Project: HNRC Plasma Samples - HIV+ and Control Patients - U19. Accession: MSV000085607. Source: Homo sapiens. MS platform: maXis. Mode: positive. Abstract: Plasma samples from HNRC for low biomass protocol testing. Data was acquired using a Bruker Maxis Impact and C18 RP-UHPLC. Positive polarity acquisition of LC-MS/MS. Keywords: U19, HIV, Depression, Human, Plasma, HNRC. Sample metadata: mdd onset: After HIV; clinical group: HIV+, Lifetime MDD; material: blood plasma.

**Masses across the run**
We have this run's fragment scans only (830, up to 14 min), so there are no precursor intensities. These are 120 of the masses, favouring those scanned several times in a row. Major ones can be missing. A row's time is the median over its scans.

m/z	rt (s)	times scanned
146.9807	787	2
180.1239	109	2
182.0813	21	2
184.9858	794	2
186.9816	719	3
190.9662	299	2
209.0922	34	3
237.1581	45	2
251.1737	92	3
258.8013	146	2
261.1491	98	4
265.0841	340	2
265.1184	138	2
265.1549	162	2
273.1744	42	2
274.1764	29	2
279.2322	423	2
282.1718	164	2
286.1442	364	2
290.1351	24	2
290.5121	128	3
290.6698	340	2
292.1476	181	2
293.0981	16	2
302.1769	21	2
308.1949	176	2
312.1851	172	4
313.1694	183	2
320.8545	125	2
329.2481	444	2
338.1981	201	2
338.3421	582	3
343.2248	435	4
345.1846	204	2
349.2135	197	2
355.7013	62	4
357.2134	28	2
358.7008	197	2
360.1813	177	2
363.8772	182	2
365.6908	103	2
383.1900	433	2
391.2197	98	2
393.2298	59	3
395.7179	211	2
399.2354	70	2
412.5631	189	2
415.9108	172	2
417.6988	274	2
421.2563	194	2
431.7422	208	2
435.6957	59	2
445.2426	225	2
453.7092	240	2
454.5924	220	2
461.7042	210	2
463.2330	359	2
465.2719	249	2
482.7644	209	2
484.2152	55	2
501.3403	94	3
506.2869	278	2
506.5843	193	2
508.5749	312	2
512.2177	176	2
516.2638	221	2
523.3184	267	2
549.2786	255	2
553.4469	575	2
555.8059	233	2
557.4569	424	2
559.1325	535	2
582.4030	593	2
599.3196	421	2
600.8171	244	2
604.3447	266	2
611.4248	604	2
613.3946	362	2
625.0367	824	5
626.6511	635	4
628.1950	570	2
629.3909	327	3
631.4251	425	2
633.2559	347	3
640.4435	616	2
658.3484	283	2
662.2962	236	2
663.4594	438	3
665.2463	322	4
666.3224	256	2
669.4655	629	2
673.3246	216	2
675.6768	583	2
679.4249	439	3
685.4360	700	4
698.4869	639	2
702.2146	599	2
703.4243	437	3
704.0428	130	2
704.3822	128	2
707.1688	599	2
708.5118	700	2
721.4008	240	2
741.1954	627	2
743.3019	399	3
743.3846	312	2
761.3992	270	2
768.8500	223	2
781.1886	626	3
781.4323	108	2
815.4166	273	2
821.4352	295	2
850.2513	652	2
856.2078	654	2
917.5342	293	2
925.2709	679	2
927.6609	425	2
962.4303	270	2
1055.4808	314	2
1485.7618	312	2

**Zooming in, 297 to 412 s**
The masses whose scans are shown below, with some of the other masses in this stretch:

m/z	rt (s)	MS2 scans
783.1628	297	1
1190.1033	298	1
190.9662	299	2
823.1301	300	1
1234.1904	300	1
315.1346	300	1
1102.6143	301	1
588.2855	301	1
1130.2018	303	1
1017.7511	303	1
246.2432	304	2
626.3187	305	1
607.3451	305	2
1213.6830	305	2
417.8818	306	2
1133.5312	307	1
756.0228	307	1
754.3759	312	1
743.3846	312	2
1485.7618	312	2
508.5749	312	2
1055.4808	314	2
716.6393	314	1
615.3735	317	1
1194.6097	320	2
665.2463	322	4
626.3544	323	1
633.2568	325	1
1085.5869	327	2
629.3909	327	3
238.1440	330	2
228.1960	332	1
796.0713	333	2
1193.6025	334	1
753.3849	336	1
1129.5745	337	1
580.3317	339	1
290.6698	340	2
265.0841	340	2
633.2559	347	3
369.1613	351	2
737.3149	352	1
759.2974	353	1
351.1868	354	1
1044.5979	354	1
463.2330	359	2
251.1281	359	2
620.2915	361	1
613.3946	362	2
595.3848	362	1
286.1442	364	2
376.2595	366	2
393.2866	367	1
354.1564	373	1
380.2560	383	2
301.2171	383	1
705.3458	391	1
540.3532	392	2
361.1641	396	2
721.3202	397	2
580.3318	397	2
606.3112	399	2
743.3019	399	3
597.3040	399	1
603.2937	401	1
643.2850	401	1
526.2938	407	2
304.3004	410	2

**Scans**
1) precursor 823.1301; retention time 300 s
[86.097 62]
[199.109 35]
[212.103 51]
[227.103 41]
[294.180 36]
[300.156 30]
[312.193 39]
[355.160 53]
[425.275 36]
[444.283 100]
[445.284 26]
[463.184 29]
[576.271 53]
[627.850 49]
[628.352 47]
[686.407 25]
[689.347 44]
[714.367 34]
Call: By mass alone: 86.097 C5H12N+. Often a marker: 86.097 (leucine or isoleucine immonium); isomers are possible.

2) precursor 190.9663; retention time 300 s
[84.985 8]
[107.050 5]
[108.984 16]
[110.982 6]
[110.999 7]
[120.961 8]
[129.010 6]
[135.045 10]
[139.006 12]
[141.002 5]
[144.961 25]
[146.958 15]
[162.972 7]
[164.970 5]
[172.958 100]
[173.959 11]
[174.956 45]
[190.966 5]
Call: Likely formula C7H4Cl2O2 ([M+H]+, ion C7H5Cl2O2+).

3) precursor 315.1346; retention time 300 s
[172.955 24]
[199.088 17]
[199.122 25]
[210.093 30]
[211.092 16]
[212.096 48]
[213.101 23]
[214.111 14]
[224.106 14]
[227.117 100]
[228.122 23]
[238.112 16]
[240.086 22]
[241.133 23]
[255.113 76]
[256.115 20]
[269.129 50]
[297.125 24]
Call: Mass differences fit H2O to 297.125, CH2O2 to 269.129, C2H4O2 to 255.113, C2H2O3 to 241.133.

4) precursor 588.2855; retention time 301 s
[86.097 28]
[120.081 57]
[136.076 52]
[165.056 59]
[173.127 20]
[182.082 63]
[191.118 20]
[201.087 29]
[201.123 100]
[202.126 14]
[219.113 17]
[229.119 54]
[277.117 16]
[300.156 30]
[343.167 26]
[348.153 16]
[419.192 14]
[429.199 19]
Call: By mass alone: 136.076 C8H10NO+, 120.081 C8H10N+, 86.097 C5H12N+. Often a marker: 136.076 (tyrosine immonium), 120.081 (phenylalanine immonium), 86.097 (leucine or isoleucine immonium); isomers are possible.

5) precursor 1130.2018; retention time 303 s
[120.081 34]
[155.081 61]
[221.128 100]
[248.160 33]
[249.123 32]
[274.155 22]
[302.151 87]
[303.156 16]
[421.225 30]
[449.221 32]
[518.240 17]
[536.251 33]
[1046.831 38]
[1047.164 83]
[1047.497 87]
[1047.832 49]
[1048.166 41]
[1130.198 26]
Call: By mass alone: 155.081 C7H11N2O2+, 120.081 C8H10N+. Often a marker: 120.081 (phenylalanine immonium); isomers are possible.

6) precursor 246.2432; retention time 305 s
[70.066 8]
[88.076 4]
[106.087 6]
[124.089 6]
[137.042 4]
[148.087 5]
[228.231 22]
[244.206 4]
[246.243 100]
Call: The ion is C14H32NO2+. A better scan would help confirm this.

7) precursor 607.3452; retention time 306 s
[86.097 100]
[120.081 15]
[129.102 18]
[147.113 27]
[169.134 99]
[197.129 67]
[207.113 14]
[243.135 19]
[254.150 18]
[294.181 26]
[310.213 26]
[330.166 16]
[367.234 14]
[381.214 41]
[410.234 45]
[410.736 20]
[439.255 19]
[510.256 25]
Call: Formula candidates: C29H47N6O8+, score 0.18. By mass alone: 169.134 C9H17N2O+, 147.113 C6H15N2O2+, 129.102 C6H13N2O+, 120.081 C8H10N+, 86.097 C5H12N+. Often a marker: 120.081 (phenylalanine immonium), 86.097 (leucine or isoleucine immonium); isomers are possible.

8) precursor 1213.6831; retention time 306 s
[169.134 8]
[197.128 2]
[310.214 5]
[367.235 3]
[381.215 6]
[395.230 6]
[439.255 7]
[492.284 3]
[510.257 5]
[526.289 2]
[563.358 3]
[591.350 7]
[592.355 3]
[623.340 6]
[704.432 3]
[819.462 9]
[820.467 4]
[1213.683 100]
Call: By mass alone: 169.134 C9H17N2O+.

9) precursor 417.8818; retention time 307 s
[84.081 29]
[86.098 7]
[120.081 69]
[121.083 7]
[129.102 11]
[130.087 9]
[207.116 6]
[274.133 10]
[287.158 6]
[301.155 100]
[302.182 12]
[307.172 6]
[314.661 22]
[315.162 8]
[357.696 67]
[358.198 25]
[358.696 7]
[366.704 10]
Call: By mass alone: 130.087 C6H12NO2+, 120.081 C8H10N+, 84.081 C5H10N+. Often a marker: 120.081 (phenylalanine immonium), 84.081 (lysine or pipecolate immonium); isomers are possible.

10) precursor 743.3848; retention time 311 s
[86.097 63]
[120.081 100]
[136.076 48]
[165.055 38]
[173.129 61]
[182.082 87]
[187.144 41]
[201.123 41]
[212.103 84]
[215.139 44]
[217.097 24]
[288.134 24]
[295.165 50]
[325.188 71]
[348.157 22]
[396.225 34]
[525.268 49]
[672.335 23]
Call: By mass alone: 173.129 C8H17N2O2+, 136.076 C8H10NO+, 120.081 C8H10N+, 86.097 C5H12N+. Often a marker: 136.076 (tyrosine immonium), 120.081 (phenylalanine immonium), 86.097 (leucine or isoleucine immonium); isomers are possible.

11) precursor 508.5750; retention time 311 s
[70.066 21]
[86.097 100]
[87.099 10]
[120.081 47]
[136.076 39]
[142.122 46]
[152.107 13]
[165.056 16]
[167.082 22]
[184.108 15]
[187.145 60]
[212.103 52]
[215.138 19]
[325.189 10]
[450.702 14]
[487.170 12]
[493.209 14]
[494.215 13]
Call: By mass alone: 167.082 C8H11N2O2+, 152.107 C9H14NO+, 136.076 C8H10NO+, 120.081 C8H10N+. Often a marker: 136.076 (tyrosine immonium), 120.081 (phenylalanine immonium); isomers are possible.

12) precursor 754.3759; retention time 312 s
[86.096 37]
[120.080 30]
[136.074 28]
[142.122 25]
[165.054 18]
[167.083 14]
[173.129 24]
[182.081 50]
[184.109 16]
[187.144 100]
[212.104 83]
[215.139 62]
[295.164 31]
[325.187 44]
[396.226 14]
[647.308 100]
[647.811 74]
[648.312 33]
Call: By mass alone: 173.129 C8H17N2O2+, 86.096 C5H12N+. Often a marker: 86.096 (leucine or isoleucine immonium); isomers are possible.

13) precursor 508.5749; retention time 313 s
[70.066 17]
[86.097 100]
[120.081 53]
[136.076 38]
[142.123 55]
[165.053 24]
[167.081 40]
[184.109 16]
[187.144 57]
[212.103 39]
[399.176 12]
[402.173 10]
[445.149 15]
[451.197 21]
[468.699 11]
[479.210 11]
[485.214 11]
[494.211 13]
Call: By mass alone: 167.081 C8H11N2O2+, 142.123 C8H16NO+, 136.076 C8H10NO+, 120.081 C8H10N+, 86.097 C5H12N+. Often a marker: 136.076 (tyrosine immonium), 120.081 (phenylalanine immonium), 86.097 (leucine or isoleucine immonium); isomers are possible.

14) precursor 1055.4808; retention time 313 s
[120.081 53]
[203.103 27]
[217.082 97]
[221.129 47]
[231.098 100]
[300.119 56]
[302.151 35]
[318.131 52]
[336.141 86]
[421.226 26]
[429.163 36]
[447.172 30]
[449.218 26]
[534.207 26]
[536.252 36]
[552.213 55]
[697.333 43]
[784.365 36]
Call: By mass alone: 120.081 C8H10N+. Often a marker: 120.081 (phenylalanine immonium); isomers are possible.

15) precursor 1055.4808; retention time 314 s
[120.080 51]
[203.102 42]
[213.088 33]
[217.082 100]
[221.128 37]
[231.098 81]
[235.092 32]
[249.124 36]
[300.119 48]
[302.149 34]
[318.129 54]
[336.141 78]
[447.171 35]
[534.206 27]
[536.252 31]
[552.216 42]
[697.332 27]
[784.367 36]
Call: Not annotated.

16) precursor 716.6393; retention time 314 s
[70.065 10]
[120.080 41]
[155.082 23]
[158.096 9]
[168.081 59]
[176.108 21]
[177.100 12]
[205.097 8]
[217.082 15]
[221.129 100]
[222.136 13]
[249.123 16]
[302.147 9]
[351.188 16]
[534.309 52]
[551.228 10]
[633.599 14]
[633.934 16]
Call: By mass alone: 158.096 C11H12N+, 155.082 C7H11N2O2+, 70.065 C4H8N+.

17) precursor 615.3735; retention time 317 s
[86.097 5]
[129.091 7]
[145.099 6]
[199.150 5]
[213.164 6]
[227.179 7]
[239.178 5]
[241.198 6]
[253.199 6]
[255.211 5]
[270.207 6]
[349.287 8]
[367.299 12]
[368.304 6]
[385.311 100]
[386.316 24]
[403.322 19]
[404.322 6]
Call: Likely formula C32H54O11 ([M+H]+, ion C32H55O11+). Class: Steroids and steroid derivatives.
Annotated peaks: m/z 129.091 C7H13O2+; m/z 213.164 C16H21+; m/z 227.179 C17H23+; m/z 255.211 C19H27+; m/z 385.311 C26H41O2+; m/z 403.322 C26H43O3+

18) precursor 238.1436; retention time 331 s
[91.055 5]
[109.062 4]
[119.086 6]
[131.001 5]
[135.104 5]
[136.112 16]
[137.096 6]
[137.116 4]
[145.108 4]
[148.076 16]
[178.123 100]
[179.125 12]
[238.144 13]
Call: Likely formula C13H19NO3 ([M+H]+, ion C13H20NO3+).
Annotated peaks: m/z 91.055 C7H7+; m/z 119.086 C9H11+; m/z 136.112 C9H14N+; m/z 137.096 C9H13O+; m/z 148.076 C9H10NO+ (loss of C4H10O2); m/z 178.123 C11H16NO+ (loss of C2H4O2); m/z 238.144 precursor

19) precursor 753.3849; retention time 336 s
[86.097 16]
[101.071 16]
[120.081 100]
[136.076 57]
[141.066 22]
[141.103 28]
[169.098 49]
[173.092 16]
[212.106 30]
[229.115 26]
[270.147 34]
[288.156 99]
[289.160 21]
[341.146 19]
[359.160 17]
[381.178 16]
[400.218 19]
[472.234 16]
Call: By mass alone: 173.092 C7H13N2O3+, 169.098 C8H13N2O2+, 141.066 C6H9N2O2+, 136.076 C8H10NO+, 120.081 C8H10N+, 101.071 C4H9N2O+. Often a marker: 136.076 (tyrosine immonium), 120.081 (phenylalanine immonium); isomers are possible.

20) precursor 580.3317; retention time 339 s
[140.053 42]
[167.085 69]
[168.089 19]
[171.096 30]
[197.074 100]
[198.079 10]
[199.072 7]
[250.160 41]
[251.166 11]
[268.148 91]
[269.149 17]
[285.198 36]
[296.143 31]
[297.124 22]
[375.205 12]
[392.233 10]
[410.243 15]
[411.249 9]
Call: [M+H]+ of C32H45N5O3S; a weak lead is CC(C)c1nc(CN(C)C(=O)NC(C(=O)NC(Cc2ccccc2)CC(O)C(N)Cc2ccccc2)C(C)C)cs1 or something close to it. Class: Carboxylic acids and derivatives.
Possible structures for C32H45N5O3S [M+H]+ (probability): CC(C)c1nc(CN(C)C(=O)NC(C(=O)NC(Cc2ccccc2)CC(O)C(N)Cc2ccccc2)C(C)C)cs1, p=45%; none of these, p=55%
Annotated peaks: m/z 140.053 C7H10NS+; m/z 171.096 C8H15N2S+; m/z 197.074 C9H13N2OS+; m/z 268.148 C13H22N3OS+; m/z 297.124 C17H17N2O3+; m/z 375.205 C22H25N5O+•; m/z 392.233 C24H30N3O2+; m/z 410.243 C24H32N3O3+

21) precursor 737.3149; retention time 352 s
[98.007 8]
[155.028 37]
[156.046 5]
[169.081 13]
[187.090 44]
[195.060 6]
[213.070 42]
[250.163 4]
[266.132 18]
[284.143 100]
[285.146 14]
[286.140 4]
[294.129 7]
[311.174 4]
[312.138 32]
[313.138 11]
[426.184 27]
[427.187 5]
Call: [M+H]+ of C37H48N6O6S2; best candidate, uncertain: Hydroxy Ritonavir, CC(C)C(NC(=O)N(C)Cc1csc(C(C)(C)O)n1)C(=O)NC(Cc1ccccc1)CC(O)C(Cc1ccccc1)NC(=O)OCc1cncs1.
Possible structures for C37H48N6O6S2 [M+H]+ (probability): Hydroxy Ritonavir, CC(C)C(NC(=O)N(C)Cc1csc(C(C)(C)O)n1)C(=O)NC(Cc1ccccc1)CC(O)C(Cc1ccccc1)NC(=O)OCc1cncs1, p=67%; none of these, p=33%
Annotated peaks: m/z 98.007 C4H4NS+; m/z 155.028 C6H7N2OS+; m/z 187.090 C8H15N2OS+; m/z 195.060 C9H11N2OS+; m/z 250.163 C15H24NS+; m/z 266.132 C13H20N3OS+

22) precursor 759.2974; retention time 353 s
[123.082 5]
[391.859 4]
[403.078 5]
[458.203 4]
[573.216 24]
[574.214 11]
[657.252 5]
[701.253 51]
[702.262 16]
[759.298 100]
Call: Elutes with scan 21, and the two masses fit one molecule, C37H48N6O6S2, as [M+H]+ there and [M+Na]+ here. The ion is then C37H48N6NaO6S2+.

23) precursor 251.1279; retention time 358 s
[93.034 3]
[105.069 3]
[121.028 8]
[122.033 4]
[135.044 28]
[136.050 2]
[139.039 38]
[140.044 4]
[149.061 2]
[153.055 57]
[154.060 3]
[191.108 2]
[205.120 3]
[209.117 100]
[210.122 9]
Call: Likely formula C14H18O4 ([M+H]+, ion C14H19O4+).
Annotated peaks: m/z 121.028 C7H5O2+; m/z 135.044 C8H7O2+; m/z 139.039 C7H7O3+; m/z 153.055 C8H9O3+ (loss of C6H10O); m/z 209.117 C12H17O3+ (loss of C2H2O)

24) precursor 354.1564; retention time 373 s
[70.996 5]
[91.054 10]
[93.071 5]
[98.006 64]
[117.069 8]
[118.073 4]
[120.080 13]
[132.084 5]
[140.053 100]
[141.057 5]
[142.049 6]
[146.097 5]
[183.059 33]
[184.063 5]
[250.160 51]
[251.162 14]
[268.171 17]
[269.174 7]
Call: By mass alone: 146.097 C10H12N+, 91.054 C7H7+.

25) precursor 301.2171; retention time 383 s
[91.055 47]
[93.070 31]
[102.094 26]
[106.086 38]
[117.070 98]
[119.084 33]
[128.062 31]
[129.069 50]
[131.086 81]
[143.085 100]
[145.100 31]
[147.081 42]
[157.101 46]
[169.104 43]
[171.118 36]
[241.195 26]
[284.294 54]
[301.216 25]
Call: The ion is C20H29O2+.
Possible structures for C20H28O2 [M+H]+ (probability): CC=CC#CC#CCC=CCCCCCCCCOC(C)=O (in silico), p=10%; none of these, p=90%
Annotated peaks: m/z 91.055 C7H7+; m/z 93.070 C7H9+; m/z 117.070 C9H9+; m/z 128.062 C10H8+•; m/z 129.069 C10H9+; m/z 131.086 C10H11+; m/z 143.085 C11H11+; m/z 147.081 C10H11O+; m/z 157.101 C12H13+; m/z 241.195 C18H25+ (loss of C2H4O2); m/z 301.216 precursor

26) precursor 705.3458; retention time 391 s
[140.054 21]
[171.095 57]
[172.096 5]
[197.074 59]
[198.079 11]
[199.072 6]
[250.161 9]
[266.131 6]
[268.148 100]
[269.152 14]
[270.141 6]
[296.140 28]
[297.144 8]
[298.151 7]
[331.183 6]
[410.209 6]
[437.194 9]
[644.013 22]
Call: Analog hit: Ritonavir | CC(C)c1nc(CN(C)C(=O)NC(C(=O)NC(Cc2ccccc2)CC(O)C(Cc2ccccc2)NC(=O)OCc2cncs2)C(C)C)cs1 | [M+H]+ | delta -15.9772 | +O -S. So [M+H]+ of C37H48N6O6S. The scaffold is a hypothesis.
Annotated peaks: m/z 140.054 C7H10NS+; m/z 171.095 C8H15N2S+; m/z 197.074 C9H13N2OS+; m/z 268.148 C13H22N3OS+

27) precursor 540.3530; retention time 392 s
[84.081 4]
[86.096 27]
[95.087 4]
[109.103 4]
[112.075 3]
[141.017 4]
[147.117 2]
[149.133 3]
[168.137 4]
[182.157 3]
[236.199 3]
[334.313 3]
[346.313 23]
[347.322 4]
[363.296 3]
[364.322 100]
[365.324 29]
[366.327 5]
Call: Mass differences fit C6H8O6 to 364.322. By mass alone: 86.096 C5H12N+. Often a marker: 86.096 (leucine or isoleucine immonium); isomers are possible.

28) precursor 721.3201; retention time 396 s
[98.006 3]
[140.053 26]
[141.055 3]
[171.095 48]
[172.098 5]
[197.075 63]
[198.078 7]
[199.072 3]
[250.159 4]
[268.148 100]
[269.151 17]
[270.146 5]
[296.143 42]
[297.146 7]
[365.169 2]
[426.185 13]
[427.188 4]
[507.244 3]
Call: C37H48N6O5S2, seen as [M+H]+. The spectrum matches Ritonavir, CC(C)c1nc(CN(C)C(=O)NC(C(=O)NC(Cc2ccccc2)CC(O)C(Cc2ccccc2)NC(=O)OCc2cncs2)C(C)C)cs1 (MSI level 2). Class: Carboxylic acids and derivatives.
Annotated peaks: m/z 140.053 C7H10NS+; m/z 171.095 C8H15N2S+; m/z 197.075 C9H13N2OS+; m/z 268.148 C13H22N3OS+; m/z 270.146 C12H20N3O4+

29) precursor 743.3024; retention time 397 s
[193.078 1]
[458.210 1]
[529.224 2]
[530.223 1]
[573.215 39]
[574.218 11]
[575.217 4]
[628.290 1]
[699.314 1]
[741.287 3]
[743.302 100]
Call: Comes out with scan 28, and the two masses fit one molecule, C37H48N6O5S2, as [M+H]+ there and [M+Na]+ here. Ritonavir, C37H48N6O5S2, [M+Na]+, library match (level 2). SMILES CC(C)c1nc(CN(C)C(=O)NC(C(=O)NC(Cc2ccccc2)CC(O)C(Cc2ccccc2)NC(=O)OCc2cncs2)C(C)C)cs1. Belongs to Organic acids and derivatives / Carboxylic acids and derivatives.
Annotated peaks: m/z 193.078 C8H14N2NaS+; m/z 743.302 precursor

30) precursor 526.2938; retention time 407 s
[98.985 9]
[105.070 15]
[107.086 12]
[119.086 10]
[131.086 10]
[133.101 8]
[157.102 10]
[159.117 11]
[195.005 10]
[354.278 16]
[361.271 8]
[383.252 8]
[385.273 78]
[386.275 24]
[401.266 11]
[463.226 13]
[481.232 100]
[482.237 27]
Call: Tentative composition C27H45NO7P+.

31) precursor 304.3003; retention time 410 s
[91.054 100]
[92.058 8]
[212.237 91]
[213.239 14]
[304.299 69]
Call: The ion is C21H38N+. Class: Benzene and substituted derivatives.
Annotated peaks: m/z 91.054 C7H7+; m/z 212.237 C14H30N+ (loss of C7H8); m/z 304.299 precursor

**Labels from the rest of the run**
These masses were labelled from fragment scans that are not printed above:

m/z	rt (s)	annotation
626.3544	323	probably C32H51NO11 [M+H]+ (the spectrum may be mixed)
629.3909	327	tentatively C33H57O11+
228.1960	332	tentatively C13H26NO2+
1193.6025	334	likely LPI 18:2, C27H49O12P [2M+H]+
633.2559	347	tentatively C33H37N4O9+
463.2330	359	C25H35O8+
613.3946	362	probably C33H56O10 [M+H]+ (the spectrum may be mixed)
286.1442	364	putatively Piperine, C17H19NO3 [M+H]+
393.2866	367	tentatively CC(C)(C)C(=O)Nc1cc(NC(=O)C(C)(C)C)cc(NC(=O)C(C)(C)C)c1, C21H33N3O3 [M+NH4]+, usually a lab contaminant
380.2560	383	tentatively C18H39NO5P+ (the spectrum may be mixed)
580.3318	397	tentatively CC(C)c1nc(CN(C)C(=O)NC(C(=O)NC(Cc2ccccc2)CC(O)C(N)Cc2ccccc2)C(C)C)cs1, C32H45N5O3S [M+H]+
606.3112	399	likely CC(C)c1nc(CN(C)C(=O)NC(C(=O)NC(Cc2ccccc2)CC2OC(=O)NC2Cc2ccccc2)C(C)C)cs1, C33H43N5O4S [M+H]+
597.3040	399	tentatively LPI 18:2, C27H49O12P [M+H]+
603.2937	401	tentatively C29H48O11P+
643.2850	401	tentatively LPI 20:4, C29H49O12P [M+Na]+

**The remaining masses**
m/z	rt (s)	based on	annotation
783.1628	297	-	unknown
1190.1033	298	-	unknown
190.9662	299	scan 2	probably C7H4Cl2O2 [M+H]+
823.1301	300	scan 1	unknown
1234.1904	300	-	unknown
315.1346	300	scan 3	unknown
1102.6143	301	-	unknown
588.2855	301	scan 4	unknown
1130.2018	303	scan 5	unknown
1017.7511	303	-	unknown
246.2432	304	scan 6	probably C14H32NO2+
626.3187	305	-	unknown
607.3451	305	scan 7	unknown
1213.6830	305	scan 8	unknown
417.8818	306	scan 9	unknown
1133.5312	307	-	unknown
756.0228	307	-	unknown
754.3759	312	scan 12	unknown
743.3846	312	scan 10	unknown
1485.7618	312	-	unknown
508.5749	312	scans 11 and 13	unknown
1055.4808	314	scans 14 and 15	unknown
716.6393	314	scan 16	unknown
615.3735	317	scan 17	probably C32H54O11 [M+H]+
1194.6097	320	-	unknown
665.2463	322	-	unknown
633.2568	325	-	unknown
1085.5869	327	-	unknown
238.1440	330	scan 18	probably C13H19NO3 [M+H]+
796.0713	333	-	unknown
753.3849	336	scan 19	unknown
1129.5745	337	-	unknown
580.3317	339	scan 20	tentatively CC(C)c1nc(CN(C)C(=O)NC(C(=O)NC(Cc2ccccc2)CC(O)C(N)Cc2ccccc2)C(C)C)cs1 or an isomer, C32H45N5O3S [M+H]+
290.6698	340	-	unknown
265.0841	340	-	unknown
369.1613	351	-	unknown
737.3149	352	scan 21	tentatively Hydroxy Ritonavir, C37H48N6O6S2 [M+H]+
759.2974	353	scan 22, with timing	probably [M+Na]+ of the molecule that gives 737.3149 (tentatively Hydroxy Ritonavir)
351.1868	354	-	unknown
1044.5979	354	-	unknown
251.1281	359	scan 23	probably C14H18O4 [M+H]+
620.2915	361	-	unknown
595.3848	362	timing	probably [M+H-H2O]+ of the molecule that gives 613.3946 (C33H56O10)
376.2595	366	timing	probably [M+H]+ of the molecule that gives 393.2866 (C21H33N3O3), usually a lab contaminant
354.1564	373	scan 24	unknown
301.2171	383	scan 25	C20H29O2+
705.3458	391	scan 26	probably C37H48N6O6S [M+H]+
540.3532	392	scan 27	unknown
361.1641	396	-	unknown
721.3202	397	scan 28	putatively Ritonavir, C37H48N6O5S2 [M+H]+
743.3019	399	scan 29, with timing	probably [M+Na]+ of the molecule that gives 721.3202 (putatively Ritonavir)
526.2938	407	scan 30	tentatively C27H45NO7P+
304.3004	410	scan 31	C21H38N+

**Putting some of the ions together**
- At 352 s, 2 masses probably come from one molecule, tentatively Hydroxy Ritonavir (C37H48N6O6S2): 737.3149 [M+H]+ and 759.2974 [M+Na]+.
- At 362 s, 2 masses probably come from one molecule, C33H56O10: 613.3946 [M+H]+ and 595.3848 [M+H-H2O]+.
- At 367 s, 2 masses probably come from one molecule, tentatively CC(C)(C)C(=O)Nc1cc(NC(=O)C(C)(C)C)cc(NC(=O)C(C)(C)C)c1 (C21H33N3O3), usually a lab contaminant: 393.2866 [M+NH4]+ and 376.2595 [M+H]+.
- At 397 s, 2 masses probably come from one molecule, putatively Ritonavir (C37H48N6O5S2): 721.3202 [M+H]+ and 743.3019 [M+Na]+.